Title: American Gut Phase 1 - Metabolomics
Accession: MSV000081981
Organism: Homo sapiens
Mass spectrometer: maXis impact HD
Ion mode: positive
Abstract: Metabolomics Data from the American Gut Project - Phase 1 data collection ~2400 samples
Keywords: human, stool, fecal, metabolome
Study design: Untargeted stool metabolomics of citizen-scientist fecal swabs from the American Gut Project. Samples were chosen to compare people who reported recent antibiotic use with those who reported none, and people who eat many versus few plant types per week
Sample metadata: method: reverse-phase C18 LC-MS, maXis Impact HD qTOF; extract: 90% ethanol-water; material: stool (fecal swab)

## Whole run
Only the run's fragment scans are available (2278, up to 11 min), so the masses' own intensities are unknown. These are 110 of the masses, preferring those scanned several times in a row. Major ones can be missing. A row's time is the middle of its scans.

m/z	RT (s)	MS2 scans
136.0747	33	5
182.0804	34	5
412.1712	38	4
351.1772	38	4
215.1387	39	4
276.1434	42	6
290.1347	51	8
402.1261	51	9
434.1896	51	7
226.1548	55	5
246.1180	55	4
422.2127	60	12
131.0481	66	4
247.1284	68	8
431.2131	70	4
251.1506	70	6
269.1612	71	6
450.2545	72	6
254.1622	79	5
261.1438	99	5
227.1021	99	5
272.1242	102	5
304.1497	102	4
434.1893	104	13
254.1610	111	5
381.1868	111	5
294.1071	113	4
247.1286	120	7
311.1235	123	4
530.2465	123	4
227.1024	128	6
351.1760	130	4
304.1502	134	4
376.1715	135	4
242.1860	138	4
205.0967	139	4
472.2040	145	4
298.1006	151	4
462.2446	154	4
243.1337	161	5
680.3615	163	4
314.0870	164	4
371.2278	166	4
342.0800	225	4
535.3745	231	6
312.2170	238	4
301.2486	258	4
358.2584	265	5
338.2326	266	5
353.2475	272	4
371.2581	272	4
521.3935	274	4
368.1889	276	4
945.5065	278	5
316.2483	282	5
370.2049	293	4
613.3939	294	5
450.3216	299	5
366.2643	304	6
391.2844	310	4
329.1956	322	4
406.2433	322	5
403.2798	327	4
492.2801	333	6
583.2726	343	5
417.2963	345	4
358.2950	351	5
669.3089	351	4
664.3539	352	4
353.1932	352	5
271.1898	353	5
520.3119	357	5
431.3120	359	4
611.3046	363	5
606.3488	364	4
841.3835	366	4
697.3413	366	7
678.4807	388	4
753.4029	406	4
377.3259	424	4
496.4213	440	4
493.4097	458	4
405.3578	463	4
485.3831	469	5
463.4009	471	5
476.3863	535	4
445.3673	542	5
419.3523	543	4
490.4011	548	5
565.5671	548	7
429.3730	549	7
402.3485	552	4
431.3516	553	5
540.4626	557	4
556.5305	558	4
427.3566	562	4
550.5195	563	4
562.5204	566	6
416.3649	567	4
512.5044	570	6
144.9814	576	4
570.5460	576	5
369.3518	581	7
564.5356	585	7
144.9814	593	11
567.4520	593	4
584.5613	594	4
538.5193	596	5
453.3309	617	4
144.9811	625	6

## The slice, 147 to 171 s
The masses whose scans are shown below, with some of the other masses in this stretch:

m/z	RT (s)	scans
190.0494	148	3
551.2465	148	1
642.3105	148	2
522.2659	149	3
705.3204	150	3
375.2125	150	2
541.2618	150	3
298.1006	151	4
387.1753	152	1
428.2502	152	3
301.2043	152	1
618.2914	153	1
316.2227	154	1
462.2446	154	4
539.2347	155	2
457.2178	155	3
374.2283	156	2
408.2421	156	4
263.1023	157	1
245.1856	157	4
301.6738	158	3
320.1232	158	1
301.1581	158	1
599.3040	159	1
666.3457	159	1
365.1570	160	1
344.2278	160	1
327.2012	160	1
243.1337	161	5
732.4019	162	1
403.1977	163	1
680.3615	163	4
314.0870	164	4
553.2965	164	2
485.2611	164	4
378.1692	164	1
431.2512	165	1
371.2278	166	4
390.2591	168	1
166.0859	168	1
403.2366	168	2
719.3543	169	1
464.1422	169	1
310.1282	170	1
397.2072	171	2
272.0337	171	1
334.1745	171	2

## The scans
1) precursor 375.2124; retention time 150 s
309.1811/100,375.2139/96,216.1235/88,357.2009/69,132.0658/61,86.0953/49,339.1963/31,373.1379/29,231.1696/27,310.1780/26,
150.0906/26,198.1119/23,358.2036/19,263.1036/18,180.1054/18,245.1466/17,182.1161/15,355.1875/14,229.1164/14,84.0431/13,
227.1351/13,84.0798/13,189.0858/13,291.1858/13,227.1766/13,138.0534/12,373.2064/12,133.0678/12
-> Losses from the precursor: H2O to 357.2009. Small ions: 86.0953 C5H12N+, 84.0798 C5H10N+, 84.0431 C4H6NO+. No formula scored well. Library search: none.

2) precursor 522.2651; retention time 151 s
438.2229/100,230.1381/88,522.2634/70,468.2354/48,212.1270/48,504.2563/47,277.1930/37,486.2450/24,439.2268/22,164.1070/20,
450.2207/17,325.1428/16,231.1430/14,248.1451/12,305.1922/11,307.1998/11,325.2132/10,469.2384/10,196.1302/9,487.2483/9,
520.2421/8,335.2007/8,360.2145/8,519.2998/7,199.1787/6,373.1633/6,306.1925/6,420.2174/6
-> Ion formula probably C22H40N3O11+.
Assigned peaks:
- 522.2634 precursor
- 450.2207 C22H32N3O7+
- 438.2229 C21H32N3O7+
- 420.2174 C14H34N3O11+
- 373.1633 C21H25O6+
- 360.2145 C21H30NO4+
- 325.2132 C20H27N3O+•
- 307.1998 C17H27N2O3+
- 277.1930 C21H25+
- 230.1381 C11H20NO4+
- 212.1270 C11H18NO3+
- 199.1787 C11H23N2O+
- 164.1070 C10H14NO+

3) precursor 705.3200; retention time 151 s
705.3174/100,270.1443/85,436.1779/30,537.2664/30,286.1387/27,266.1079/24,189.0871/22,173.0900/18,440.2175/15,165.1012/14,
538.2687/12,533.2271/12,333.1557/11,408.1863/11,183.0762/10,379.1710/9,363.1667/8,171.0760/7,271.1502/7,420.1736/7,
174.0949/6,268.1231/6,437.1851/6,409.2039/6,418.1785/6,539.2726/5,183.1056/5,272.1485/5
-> Ion C31H45N8O11+, likely [M+H]+ of C31H44N8O11; structure open.
Assigned peaks:
- 705.3174 precursor
- 268.1231 C7H18N5O6+
- 266.1079 C7H16N5O6+
- 183.0762 C8H11N2O3+
- 171.0760 C7H11N2O3+
- 165.1012 C9H13N2O+

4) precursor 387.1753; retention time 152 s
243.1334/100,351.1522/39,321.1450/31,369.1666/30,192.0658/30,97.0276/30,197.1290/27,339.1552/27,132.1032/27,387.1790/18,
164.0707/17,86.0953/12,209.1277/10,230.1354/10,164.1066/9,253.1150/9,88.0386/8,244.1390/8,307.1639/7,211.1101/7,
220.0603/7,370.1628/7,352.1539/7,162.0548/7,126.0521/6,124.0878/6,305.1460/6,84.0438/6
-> Losses from the precursor: 2 H2O to 351.1522. Small ions: 164.1066 C10H14NO+, 88.0386 C3H6NO2+, 86.0953 C5H12N+, 84.0438 C4H6NO+. No formula scored well. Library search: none.

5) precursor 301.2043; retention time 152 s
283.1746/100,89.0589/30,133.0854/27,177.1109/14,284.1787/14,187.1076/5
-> Small ions: 89.0589 C4H9O2+. No formula scored well. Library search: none.

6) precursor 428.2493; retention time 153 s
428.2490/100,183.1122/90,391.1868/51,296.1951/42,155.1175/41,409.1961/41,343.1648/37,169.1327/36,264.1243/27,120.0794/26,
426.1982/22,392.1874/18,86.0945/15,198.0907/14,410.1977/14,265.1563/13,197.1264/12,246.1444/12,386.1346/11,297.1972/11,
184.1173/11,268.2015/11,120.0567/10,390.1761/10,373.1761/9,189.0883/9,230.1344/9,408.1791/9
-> Ion C19H34N5O6+, likely [M+H]+ of C19H33N5O6; structure open. Likely class: Carboxylic acids and derivatives.
Assigned peaks:
- 428.2490 precursor
- 296.1951 C15H26N3O3+
- 268.2015 C14H26N3O2+
- 265.1563 C17H19N3+•
- 264.1243 C17H16N2O+•
- 246.1444 C10H20N3O4+
- 198.0907 C13H12NO+
- 183.1122 C9H15N2O2+
- 169.1327 C9H17N2O+
- 155.1175 C8H15N2O+
- 120.0794 C8H10N+
- 120.0567 C8H8O+•

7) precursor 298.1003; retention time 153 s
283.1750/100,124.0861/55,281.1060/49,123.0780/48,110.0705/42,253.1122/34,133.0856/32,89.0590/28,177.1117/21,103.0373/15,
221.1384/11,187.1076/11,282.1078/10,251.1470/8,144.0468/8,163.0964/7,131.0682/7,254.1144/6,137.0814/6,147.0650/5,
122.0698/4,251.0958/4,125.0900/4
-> Small ions: 133.0856 C6H13O3+, 124.0861 C6H10N3+, 110.0705 C5H8N3+, 89.0590 C4H9O2+. No formula scored well. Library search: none.

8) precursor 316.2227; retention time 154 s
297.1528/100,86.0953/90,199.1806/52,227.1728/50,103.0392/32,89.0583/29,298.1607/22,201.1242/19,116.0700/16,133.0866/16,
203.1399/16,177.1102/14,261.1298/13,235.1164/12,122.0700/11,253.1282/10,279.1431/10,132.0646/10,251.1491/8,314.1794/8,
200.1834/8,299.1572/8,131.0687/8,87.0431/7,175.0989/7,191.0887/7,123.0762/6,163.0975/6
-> Ion C15H30N3O4+, likely [M+H]+ of C15H29N3O4; structure open. Likely class: Carboxylic acids and derivatives. A better scan would help confirm this.
Possible structures for C15H29N3O4 [M+H]+ (probability):
- CCCCC(=O)NCCCCCNC(=O)CCC(N)C(=O)O (in silico): 0.07
- CC(C)CC(=O)NCCCCCNC(=O)CCC(N)C(=O)O (in silico): 0.03
- none of these: 0.90
Assigned peaks:
- 203.1399 C12H17N3+•
- 201.1242 C12H15N3+•
- 199.1806 C11H23N2O+
- 132.0646 C5H10NO3+
- 131.0687 C6H11O3+
- 123.0762 C3H11N2O3+
- 122.0700 C6H8N3+
- 116.0700 C5H10NO2+
- 103.0392 C4H7O3+
- 87.0431 C4H7O2+
- 86.0953 C5H12N+

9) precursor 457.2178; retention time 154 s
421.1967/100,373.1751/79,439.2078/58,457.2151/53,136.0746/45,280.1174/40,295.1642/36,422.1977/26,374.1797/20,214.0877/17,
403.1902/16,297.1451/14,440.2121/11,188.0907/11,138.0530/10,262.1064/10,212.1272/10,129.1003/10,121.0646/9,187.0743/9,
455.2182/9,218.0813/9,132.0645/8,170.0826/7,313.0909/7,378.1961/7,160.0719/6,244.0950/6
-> Ion C21H33N2O9+, likely [M+H]+ of C21H32N2O9; structure open. Likely class: Carboxylic acids and derivatives.
Assigned peaks:
- 457.2151 precursor
- 421.1967 C21H29N2O7+
- 373.1751 C20H25N2O5+
- 313.0909 C14H17O8+
- 295.1642 C15H23N2O4+
- 280.1174 C14H18NO5+
- 262.1064 C14H16NO4+
- 244.0950 C14H14NO3+
- 218.0813 C12H12NO3+
- 212.1272 C11H18NO3+
- 188.0907 C8H14NO4+
- 187.0743 C12H11O2+
- 136.0746 C8H10NO+
- 132.0645 C5H10NO3+
- 121.0646 C8H9O+

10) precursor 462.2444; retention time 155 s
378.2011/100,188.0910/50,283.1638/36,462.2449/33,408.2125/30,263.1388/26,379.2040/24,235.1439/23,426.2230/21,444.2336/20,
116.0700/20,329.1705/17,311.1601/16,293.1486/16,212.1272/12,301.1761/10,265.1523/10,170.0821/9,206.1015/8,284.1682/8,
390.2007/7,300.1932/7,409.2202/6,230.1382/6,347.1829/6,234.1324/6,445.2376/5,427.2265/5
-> Ion C20H36N3O9+, likely [M+H]+ of C20H35N3O9; structure open.
Possible structures for C20H35N3O9 [M+H]+ (probability):
- CC(C)CC(NC(=O)C(C)NCC(=O)C(O)C(O)C(O)CO)C(=O)N1CCCC1C(=O)O (in silico): 0.11
- CCC(C)C(NC(=O)C(C)NCC(=O)C(O)C(O)C(O)CO)C(=O)N1CCCC1C(=O)O (in silico): 0.04
- none of these: 0.85
Assigned peaks:
- 462.2449 precursor
- 444.2336 C20H34N3O8+
- 426.2230 C20H32N3O7+
- 408.2125 C20H30N3O6+
- 390.2007 C20H28N3O5+
- 378.2011 C19H28N3O5+
- 329.1705 C15H25N2O6+
- 311.1601 C15H23N2O5+
- 301.1761 C17H23N3O2+•
- 300.1932 C19H26NO2+
- 283.1638 C14H23N2O4+
- 265.1523 C14H21N2O3+
- 235.1439 C13H19N2O2+
- 234.1324 C10H20NO5+
- 230.1382 C11H20NO4+
- 212.1272 C11H18NO3+
- 206.1015 C8H16NO5+
- 188.0910 C8H14NO4+
- 116.0700 C5H10NO2+

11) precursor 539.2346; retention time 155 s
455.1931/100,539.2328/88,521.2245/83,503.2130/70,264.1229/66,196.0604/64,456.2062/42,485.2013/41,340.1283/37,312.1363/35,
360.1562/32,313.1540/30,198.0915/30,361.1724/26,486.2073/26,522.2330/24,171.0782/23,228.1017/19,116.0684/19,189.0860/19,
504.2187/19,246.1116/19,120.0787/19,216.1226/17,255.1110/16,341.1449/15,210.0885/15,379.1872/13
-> Losses from the precursor: 2 H2O to 503.2130, 3 H2O to 485.2013. Ranked ion formulas (unconfirmed): C25H39N4O5S2+ 0.12. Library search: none.

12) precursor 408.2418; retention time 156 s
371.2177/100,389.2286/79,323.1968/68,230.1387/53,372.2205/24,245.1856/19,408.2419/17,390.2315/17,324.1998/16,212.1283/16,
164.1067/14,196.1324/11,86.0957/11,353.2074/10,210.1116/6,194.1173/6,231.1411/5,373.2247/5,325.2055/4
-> Small ions: 164.1067 C10H14NO+, 86.0957 C5H12N+. No formula scored well. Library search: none.

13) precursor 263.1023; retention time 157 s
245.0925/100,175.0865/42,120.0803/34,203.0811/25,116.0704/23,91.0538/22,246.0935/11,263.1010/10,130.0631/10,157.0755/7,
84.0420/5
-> The ion is C13H15N2O4+. Likely class: Carboxylic acids and derivatives.
Assigned peaks:
- 263.1010 precursor
- 203.0811 C11H11N2O2+
- 175.0865 C10H11N2O+
- 157.0755 C10H9N2+
- 120.0803 C8H10N+
- 116.0704 C5H10NO2+
- 91.0538 C7H7+

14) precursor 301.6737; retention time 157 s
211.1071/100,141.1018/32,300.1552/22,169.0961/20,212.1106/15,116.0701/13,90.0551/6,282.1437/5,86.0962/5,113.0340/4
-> Small ions: 90.0551 C3H8NO2+. No formula scored well. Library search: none.

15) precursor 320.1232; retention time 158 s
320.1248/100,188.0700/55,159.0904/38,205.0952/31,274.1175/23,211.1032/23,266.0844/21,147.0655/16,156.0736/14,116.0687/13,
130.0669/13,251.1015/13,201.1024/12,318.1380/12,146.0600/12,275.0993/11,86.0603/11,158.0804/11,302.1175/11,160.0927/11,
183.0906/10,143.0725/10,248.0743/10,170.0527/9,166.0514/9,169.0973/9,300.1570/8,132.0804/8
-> Losses from the precursor: CH2O2 to 274.1175. Ranked ion formulas (unconfirmed): C15H18N3O5+ 0.57. Top candidate: [M+H]+ of C15H17N3O5. Under C15H18N3O5+: assigned product ions: 274.1175 C14H16N3O3+, 251.1015 C12H15N2O4+, 205.0952 C11H13N2O2+, 188.0700 C11H10NO2+, 183.0906 C12H11N2+, 169.0973 C8H13N2O2+, 159.0904 C10H11N2+, 158.0804 C7H12NO3+, 146.0600 C9H8NO+, 132.0804 C9H10N+, 86.0603 C4H8NO+. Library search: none.

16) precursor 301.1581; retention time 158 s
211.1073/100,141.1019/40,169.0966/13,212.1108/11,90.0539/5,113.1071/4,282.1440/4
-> Small ions: 141.1019 C7H13N2O+. Ranked ion formulas (unconfirmed): C14H25N2O3S+ 0.49. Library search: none.

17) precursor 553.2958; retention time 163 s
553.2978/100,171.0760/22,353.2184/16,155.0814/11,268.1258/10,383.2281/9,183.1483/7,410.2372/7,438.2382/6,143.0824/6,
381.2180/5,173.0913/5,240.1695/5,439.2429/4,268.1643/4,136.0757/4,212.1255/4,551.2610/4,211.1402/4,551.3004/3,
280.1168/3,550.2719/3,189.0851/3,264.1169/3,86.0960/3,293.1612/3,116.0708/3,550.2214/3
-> Ion C25H41N6O8+, likely [M+H]+ of C25H40N6O8; structure open. A better scan would help confirm this.
Assigned peaks:
- 553.2978 precursor
- 410.2372 C19H32N5O5+
- 383.2281 C18H31N4O5+
- 268.1643 C13H22N3O3+
- 264.1169 C9H18N3O6+
- 240.1695 C12H22N3O2+
- 212.1255 C9H16N4O2+•
- 211.1402 C6H19N4O4+
- 189.0851 C7H13N2O4+
- 183.1483 C10H19N2O+
- 173.0913 C7H13N2O3+
- 171.0760 C7H11N2O3+
- 155.0814 C7H11N2O2+
- 136.0757 C8H10NO+
- 116.0708 C5H10NO2+
- 86.0960 C5H12N+

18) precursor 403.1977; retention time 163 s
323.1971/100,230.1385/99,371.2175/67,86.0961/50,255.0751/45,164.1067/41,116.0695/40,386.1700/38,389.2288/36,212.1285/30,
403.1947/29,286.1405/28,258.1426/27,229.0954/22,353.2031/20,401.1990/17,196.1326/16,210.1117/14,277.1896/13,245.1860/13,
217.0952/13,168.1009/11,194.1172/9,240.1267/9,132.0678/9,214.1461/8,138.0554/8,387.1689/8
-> Losses from the precursor: NH3 to 386.1700. Small ions: 164.1067 C10H14NO+, 116.0695 C5H10NO2+, 86.0961 C5H12N+. No formula scored well. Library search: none.

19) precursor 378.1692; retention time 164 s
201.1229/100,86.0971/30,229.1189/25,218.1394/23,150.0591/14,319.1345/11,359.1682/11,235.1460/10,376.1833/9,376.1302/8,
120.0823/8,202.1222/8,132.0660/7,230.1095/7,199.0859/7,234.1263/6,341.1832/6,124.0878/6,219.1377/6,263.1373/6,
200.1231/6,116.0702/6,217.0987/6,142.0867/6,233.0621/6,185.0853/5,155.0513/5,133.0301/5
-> Ion C15H28N3O6S+, likely [M+H]+ of C15H27N3O6S; structure open.
Possible structures for C15H27N3O6S [M+H]+ (probability):
- Asp-Leu-Met, CSCCC(NC(=O)C(CC(C)C)NC(=O)C(N)CC(=O)O)C(=O)O: 0.20
- Asp-Ile-Met, CCC(C)C(NC(=O)C(N)CC(=O)O)C(=O)NC(CCSC)C(=O)O: 0.12
- Val-Glu-Met, CSCCC(NC(=O)C(CCC(=O)O)NC(=O)C(N)C(C)C)C(=O)O: 0.08
- Leu-Asp-Met, CSCCC(NC(=O)C(CC(=O)O)NC(=O)C(N)CC(C)C)C(=O)O: 0.07
- none of these: 0.53
Assigned peaks:
- 263.1373 C14H19N2O3+
- 235.1460 C10H23N2O2S+
- 234.1263 C9H20N3O2S+
- 233.0621 C13H13O2S+
- 229.1189 C13H15N3O+•
- 219.1377 C14H19O2+
- 218.1394 C13H18N2O+•
- 217.0987 C9H17N2O2S+
- 202.1222 C13H16NO+
- 201.1229 C9H17N2O3+
- 199.0859 C12H11N2O+
- 155.0513 C8H11OS+
- 116.0702 C5H10NO2+

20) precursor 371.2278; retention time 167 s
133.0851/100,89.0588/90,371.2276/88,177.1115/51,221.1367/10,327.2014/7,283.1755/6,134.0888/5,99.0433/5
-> The ion is C16H35O9+. Likely class: Organooxygen compounds.
Assigned peaks:
- 371.2276 precursor
- 327.2014 C14H31O8+
- 221.1367 C10H21O5+
- 177.1115 C8H17O4+
- 133.0851 C6H13O3+
- 99.0433 C5H7O2+
- 89.0588 C4H9O2+

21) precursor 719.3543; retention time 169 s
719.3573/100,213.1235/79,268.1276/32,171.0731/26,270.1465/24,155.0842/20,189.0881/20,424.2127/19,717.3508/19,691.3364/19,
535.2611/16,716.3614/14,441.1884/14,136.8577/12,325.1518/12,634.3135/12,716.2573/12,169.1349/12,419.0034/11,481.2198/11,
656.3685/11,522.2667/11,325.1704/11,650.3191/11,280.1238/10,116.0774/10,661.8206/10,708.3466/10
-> Small ions: 155.0842 C12H11+. No formula scored well. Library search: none.

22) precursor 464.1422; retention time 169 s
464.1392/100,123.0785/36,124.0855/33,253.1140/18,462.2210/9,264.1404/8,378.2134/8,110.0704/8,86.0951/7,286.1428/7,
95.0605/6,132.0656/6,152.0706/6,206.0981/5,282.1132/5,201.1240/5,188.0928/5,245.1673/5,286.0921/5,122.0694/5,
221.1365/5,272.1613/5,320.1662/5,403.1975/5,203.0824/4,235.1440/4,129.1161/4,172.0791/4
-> Small ions: 152.0706 C8H10NO2+, 132.0656 C5H10NO3+, 124.0855 C6H10N3+, 110.0704 C5H8N3+, 95.0605 C5H7N2+. Ranked ion formulas (unconfirmed): C20H26N5O4S2+ 0.09. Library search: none.

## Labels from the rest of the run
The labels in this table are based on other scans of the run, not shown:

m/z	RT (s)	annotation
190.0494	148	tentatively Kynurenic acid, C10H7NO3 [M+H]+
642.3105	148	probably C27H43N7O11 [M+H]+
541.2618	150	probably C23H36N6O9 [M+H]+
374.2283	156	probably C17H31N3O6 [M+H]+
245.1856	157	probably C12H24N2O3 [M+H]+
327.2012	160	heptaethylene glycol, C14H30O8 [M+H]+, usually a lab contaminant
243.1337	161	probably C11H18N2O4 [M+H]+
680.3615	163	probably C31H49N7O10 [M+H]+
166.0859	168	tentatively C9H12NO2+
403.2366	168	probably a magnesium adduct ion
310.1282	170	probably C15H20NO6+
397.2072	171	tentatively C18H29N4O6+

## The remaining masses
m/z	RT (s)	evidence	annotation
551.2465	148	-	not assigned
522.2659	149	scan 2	tentatively C22H40N3O11+
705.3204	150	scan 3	probably C31H44N8O11 [M+H]+
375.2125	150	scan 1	not assigned
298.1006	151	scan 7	not assigned
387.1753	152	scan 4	not assigned
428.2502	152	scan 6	probably C19H33N5O6 [M+H]+
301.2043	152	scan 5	not assigned
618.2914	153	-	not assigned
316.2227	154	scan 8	probably C15H29N3O4 [M+H]+
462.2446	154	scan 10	probably C20H35N3O9 [M+H]+
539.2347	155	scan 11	not assigned
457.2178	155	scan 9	probably C21H32N2O9 [M+H]+
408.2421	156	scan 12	not assigned
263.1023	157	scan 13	C13H15N2O4+
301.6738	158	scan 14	not assigned
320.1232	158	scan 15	not assigned
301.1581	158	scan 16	not assigned
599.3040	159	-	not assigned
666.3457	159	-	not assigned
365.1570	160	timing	probably [M+K]+ of the molecule that gives 327.2012 (heptaethylene glycol), usually a lab contaminant
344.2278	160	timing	probably [M+NH4]+ of the molecule that gives 327.2012 (heptaethylene glycol), usually a lab contaminant
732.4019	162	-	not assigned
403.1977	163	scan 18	not assigned
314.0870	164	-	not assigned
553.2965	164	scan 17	probably C25H40N6O8 [M+H]+
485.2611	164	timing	probably [2M+H]+ of the molecule that gives 243.1337 (C11H18N2O4)
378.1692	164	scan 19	probably C15H27N3O6S [M+H]+
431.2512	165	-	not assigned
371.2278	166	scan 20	C16H35O9+
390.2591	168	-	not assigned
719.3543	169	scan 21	not assigned
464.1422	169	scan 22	not assigned
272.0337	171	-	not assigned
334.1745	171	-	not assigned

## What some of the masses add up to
- At 160 s, 3 masses probably come from one molecule, heptaethylene glycol (C14H30O8), usually a lab contaminant: 327.2012 [M+H]+, 344.2278 [M+NH4]+ and 365.1570 [M+K]+.
- At 161 s, 2 masses probably come from one molecule, C11H18N2O4: 243.1337 [M+H]+ and 485.2611 [2M+H]+.